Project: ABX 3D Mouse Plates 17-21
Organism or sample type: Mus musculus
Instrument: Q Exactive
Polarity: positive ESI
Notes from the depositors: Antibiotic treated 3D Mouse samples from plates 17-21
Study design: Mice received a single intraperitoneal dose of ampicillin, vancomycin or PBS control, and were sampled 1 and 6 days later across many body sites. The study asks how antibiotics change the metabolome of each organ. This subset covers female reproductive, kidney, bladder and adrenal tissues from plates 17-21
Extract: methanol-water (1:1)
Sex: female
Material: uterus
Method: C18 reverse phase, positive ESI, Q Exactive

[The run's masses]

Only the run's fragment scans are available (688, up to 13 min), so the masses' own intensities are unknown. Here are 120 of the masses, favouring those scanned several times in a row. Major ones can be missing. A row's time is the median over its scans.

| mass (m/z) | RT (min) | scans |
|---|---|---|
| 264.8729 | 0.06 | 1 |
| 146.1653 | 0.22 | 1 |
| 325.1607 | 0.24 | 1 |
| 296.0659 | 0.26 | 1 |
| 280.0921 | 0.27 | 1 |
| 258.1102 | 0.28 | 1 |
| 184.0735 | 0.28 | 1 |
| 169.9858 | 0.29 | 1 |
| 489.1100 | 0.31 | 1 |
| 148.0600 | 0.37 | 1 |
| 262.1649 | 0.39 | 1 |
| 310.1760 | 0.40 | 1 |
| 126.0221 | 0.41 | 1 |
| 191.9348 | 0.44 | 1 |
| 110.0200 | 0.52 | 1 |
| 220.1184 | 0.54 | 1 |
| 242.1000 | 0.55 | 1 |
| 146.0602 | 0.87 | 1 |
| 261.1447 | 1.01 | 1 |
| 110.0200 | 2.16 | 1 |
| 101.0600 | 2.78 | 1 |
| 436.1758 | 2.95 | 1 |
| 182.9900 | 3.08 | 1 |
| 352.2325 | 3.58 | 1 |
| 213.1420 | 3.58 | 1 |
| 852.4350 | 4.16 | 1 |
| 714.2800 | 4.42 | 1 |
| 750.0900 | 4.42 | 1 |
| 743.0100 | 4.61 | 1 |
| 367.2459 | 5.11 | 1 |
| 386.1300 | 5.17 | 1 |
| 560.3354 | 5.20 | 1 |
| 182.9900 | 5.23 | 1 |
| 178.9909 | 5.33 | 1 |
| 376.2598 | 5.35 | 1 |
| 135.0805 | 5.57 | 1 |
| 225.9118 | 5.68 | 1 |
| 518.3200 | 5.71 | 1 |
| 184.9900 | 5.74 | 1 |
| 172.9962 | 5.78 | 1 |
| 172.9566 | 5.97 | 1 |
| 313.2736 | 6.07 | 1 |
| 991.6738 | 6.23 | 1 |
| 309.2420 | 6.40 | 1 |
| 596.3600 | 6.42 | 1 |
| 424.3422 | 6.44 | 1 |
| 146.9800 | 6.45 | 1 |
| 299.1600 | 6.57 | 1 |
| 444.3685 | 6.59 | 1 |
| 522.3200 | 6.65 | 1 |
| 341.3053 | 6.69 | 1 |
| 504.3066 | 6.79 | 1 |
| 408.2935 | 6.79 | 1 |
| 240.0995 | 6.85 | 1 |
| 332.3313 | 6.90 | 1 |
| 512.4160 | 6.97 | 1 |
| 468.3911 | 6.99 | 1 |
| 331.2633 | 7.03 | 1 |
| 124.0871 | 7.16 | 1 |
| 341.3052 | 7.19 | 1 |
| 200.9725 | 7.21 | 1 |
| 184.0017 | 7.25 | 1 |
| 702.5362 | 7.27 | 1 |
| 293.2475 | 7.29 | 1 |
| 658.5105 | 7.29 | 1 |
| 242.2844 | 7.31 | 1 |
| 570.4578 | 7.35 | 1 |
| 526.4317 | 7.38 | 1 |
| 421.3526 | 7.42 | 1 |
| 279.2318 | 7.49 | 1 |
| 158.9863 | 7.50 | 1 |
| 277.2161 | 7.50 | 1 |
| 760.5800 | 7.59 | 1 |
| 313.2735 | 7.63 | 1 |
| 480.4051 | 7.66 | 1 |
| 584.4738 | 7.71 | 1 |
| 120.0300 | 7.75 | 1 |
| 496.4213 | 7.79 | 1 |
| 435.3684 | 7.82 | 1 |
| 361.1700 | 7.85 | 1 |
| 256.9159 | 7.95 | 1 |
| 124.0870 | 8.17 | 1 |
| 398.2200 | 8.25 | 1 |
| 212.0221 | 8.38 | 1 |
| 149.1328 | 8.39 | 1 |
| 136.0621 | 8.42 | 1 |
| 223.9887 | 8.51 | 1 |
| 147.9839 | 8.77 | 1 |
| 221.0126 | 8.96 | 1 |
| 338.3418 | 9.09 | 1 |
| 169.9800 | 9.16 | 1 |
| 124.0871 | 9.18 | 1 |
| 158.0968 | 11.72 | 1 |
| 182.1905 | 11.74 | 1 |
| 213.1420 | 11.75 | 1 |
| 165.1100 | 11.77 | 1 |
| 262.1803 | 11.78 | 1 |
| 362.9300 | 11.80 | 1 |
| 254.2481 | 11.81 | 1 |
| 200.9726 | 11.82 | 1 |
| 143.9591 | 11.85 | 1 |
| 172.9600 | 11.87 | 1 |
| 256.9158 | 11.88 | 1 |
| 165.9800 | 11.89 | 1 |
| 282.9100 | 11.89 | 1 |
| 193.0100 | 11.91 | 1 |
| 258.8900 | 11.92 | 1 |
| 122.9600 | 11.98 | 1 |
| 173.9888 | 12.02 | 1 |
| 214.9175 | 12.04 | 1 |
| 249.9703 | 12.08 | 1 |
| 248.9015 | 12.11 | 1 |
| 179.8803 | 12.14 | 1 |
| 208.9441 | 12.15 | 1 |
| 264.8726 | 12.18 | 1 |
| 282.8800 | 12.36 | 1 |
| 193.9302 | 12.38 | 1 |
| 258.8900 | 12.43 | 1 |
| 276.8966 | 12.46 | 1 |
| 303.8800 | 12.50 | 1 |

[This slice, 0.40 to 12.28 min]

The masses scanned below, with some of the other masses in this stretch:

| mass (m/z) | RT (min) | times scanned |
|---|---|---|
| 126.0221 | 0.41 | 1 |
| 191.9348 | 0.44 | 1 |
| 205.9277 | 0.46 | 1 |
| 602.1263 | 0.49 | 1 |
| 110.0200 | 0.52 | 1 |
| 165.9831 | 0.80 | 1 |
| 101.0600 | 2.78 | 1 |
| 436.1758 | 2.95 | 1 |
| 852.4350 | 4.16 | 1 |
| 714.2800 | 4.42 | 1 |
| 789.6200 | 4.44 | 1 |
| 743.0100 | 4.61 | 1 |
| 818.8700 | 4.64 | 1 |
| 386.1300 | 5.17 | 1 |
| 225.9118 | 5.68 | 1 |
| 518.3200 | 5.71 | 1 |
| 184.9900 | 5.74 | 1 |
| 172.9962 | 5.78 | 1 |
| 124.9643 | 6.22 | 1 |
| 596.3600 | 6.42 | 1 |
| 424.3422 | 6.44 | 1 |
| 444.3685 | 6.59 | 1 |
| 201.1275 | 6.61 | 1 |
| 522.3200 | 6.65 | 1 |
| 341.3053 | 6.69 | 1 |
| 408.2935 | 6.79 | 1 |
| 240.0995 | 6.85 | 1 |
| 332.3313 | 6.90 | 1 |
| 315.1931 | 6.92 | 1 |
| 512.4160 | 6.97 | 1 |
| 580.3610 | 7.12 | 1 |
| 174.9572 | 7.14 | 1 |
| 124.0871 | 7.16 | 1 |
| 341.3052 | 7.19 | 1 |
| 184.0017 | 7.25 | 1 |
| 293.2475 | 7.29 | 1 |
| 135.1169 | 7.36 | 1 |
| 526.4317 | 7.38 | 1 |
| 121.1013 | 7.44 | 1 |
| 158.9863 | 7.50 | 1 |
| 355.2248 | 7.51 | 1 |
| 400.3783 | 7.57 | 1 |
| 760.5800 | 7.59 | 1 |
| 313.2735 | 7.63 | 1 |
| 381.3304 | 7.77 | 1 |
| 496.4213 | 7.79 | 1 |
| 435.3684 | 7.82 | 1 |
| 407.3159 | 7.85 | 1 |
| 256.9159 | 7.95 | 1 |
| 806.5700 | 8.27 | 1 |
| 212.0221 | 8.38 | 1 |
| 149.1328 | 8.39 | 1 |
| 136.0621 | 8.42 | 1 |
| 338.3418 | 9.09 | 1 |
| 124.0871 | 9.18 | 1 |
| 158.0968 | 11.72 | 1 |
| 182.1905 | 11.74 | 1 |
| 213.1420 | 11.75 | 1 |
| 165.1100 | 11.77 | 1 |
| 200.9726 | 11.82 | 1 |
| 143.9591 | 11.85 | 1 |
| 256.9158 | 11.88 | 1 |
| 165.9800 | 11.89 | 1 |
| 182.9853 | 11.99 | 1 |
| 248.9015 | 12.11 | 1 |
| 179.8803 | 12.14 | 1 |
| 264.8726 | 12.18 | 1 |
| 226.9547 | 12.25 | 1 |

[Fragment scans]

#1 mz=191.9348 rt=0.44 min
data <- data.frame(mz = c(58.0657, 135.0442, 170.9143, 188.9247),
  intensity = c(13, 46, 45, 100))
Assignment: Reads as inorganic or metal-containing ion. A better scan would help confirm this.

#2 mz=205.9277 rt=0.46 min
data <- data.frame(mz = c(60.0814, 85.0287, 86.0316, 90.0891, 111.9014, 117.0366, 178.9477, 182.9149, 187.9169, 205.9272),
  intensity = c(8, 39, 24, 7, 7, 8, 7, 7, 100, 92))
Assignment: Neutral losses: H2O to 187.9169. No formula scored well. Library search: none.

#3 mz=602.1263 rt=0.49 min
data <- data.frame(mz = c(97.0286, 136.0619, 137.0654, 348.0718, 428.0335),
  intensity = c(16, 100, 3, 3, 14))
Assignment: Likely formula C18H29N5O14P2 ([M+H]+, ion C18H30N5O14P2+).
Ranked candidates for C18H29N5O14P2 [M+H]+: CC(C)OC1OC(COP(=O)(O)OP(=O)(O)OCC2OC(n3cnc4c(N)ncnc43)C(O)C2O)C(O)C1O 0.13; CCCOC1OC(COP(=O)(O)OP(=O)(O)OCC2OC(n3cnc4c(N)ncnc43)C(O)C2O)C(O)C1O 0.04; not listed 0.83

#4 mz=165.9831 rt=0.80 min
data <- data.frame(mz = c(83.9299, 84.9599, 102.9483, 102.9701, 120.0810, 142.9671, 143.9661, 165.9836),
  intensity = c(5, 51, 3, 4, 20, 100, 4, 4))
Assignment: Reads as inorganic or metal-containing ion.

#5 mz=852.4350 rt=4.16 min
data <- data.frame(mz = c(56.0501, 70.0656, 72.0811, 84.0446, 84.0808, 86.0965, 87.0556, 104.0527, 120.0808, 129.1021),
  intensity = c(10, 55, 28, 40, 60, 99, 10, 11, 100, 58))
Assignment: No formula scored well. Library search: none.

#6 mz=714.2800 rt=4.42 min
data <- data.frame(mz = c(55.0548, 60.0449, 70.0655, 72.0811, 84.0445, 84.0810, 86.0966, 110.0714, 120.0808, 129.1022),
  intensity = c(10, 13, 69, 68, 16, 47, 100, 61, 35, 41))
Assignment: No formula scored well. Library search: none.

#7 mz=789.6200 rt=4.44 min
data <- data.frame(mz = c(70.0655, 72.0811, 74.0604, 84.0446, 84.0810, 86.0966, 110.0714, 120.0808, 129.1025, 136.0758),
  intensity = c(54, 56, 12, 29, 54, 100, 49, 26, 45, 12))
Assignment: No formula scored well. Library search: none.

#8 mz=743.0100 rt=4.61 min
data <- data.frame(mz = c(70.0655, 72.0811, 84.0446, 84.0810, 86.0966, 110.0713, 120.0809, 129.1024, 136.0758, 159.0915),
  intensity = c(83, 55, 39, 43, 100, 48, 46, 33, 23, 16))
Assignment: No formula scored well. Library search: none.

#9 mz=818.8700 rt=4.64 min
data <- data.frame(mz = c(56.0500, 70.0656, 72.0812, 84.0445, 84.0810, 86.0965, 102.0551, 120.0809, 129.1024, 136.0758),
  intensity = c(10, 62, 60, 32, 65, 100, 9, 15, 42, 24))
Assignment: No formula scored well. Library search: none.

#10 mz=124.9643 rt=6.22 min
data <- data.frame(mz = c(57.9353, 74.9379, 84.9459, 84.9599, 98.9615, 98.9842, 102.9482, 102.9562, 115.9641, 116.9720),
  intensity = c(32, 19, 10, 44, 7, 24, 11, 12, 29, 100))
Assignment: Reads as inorganic or metal-containing ion.

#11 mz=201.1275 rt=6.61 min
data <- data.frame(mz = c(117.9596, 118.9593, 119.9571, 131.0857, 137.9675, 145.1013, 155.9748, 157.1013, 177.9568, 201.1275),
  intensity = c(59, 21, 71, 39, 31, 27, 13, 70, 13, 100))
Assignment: Ion formula C14H17O+; adduct and structure open.

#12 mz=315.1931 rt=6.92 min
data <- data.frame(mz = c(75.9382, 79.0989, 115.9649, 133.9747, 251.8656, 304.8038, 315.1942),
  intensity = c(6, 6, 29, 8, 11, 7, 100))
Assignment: Ion formula C18H28NaO3+; adduct and structure open. This ion alone may not settle the call.

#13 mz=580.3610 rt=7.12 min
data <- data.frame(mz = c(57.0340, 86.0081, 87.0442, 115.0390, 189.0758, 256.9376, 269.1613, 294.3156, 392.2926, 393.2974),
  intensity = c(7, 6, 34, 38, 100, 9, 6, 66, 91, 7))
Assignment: Ion formula probably C28H55NO9P+.

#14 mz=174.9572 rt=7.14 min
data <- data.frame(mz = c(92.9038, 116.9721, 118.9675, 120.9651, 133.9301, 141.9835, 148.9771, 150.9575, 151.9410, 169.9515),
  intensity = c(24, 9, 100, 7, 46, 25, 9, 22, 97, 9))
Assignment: Reads as inorganic or metal-containing ion.

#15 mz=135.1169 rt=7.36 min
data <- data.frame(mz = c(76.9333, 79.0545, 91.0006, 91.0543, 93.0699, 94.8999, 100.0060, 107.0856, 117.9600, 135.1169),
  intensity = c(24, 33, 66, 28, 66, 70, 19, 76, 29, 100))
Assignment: Neutral losses: C2H4 to 107.0856, C3H6 to 93.0699, C4H8 to 79.0545. Ion formula C10H15+; adduct and structure open.

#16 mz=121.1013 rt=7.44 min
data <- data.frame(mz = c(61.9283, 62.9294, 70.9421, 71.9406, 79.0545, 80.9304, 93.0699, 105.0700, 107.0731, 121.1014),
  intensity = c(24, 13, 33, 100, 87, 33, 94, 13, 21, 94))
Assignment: Neutral losses: C2H4 to 93.0699, C3H6 to 79.0545. Ion formula C9H13+; adduct and structure open. May be an in-source fragment.

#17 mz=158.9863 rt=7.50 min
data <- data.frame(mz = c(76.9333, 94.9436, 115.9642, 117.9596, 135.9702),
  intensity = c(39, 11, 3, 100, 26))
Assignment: Reads as inorganic or metal-containing ion.

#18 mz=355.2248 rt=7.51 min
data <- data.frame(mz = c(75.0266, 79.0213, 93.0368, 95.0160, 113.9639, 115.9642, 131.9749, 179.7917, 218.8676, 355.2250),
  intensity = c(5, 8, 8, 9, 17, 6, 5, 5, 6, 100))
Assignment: Ion formula probably C21H32NaO3+. This ion alone may not settle the call.

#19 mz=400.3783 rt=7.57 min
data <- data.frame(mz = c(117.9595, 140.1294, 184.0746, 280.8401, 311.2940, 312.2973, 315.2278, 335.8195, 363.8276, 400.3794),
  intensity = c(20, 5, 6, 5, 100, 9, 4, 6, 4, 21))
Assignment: Ion formula probably C24H50NO3+. A better scan would help confirm this.

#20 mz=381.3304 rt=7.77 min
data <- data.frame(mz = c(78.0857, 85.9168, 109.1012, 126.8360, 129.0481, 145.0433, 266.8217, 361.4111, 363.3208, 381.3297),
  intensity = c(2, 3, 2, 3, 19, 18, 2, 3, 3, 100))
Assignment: Neutral losses: H2O to 363.3208. No formula scored well. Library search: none.

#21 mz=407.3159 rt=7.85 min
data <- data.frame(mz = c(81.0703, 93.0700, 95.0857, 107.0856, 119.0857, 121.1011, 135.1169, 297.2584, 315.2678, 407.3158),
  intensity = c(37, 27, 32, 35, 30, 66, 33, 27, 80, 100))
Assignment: Likely formula C25H42O4 ([M+H]+, ion C25H43O4+).

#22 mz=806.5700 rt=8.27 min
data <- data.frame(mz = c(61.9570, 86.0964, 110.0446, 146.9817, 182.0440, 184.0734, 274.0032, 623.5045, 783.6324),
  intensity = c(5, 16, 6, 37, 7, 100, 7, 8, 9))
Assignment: Ion formula probably C44H82NNaO8P+. Class: Glycerophospholipids.

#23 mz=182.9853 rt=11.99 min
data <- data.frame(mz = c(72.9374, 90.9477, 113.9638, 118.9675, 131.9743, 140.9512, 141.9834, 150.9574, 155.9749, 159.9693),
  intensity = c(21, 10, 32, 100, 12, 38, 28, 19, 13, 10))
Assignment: Reads as inorganic or metal-containing ion.

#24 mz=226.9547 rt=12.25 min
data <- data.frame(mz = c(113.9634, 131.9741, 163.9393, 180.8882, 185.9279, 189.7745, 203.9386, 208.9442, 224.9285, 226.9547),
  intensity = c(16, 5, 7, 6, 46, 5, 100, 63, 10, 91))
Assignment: Reads as inorganic or metal-containing ion.

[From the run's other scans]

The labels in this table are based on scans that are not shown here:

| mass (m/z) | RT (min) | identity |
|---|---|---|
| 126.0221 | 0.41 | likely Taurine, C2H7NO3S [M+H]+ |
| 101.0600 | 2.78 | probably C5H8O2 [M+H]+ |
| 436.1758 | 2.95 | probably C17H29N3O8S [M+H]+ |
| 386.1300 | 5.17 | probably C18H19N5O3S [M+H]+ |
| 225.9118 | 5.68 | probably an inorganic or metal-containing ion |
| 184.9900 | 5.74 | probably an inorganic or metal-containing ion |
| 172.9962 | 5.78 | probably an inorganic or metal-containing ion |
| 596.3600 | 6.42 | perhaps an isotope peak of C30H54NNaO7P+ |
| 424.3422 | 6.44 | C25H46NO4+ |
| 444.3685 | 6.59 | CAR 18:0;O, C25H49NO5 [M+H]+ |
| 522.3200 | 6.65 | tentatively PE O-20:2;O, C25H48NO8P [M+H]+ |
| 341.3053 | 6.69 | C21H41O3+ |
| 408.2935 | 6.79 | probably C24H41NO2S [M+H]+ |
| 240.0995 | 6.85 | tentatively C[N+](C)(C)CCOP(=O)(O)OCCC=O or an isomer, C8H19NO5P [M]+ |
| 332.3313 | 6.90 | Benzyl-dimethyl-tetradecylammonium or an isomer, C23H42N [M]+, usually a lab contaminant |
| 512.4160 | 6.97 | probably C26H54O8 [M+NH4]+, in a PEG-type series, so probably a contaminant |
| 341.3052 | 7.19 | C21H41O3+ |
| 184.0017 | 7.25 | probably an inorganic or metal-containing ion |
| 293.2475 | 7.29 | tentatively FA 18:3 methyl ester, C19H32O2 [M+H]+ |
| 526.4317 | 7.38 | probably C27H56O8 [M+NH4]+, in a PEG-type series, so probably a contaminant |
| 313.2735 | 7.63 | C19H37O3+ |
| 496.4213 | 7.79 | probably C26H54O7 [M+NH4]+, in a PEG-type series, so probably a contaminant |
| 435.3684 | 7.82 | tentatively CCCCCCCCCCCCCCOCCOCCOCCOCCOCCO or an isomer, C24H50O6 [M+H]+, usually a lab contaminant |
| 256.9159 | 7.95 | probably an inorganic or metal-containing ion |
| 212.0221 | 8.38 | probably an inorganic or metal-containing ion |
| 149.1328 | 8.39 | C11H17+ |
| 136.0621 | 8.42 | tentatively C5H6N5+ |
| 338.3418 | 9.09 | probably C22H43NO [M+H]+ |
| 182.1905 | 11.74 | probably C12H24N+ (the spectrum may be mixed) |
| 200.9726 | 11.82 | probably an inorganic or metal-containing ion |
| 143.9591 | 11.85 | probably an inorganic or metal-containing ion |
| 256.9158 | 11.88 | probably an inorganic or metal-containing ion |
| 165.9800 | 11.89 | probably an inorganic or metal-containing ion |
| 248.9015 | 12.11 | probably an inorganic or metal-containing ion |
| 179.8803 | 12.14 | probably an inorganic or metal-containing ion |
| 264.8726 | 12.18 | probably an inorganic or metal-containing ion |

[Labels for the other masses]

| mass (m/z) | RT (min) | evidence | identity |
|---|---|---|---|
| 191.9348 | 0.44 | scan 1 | probably an inorganic or metal-containing ion |
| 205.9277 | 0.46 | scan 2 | no label |
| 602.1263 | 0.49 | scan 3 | probably C18H29N5O14P2 [M+H]+ |
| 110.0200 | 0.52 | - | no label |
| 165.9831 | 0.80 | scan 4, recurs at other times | probably an inorganic or metal-containing ion (perhaps background, or a peak's tail) |
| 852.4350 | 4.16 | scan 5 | no label |
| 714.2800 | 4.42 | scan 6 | no label |
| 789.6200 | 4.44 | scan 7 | no label |
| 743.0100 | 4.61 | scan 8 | no label |
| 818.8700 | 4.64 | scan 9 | no label |
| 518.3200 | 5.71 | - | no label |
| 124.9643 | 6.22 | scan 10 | probably an inorganic or metal-containing ion |
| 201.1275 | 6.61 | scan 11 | probably C14H17O+ |
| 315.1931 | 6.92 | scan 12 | probably C18H28NaO3+ |
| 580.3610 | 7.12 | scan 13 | tentatively C28H55NO9P+ |
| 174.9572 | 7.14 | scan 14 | probably an inorganic or metal-containing ion |
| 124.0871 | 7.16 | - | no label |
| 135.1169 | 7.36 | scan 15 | probably C10H15+ |
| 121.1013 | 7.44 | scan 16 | probably C9H13+ |
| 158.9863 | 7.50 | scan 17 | probably an inorganic or metal-containing ion |
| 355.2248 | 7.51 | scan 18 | tentatively C21H32NaO3+ |
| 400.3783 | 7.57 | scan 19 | tentatively C24H50NO3+ |
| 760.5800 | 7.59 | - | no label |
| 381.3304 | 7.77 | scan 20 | no label |
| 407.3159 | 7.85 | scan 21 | probably C25H42O4 [M+H]+ |
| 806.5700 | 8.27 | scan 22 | tentatively C44H82NNaO8P+ |
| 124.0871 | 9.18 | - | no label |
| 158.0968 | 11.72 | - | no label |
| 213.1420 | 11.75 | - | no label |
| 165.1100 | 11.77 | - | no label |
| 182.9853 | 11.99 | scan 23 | probably an inorganic or metal-containing ion |
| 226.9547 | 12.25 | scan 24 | probably an inorganic or metal-containing ion |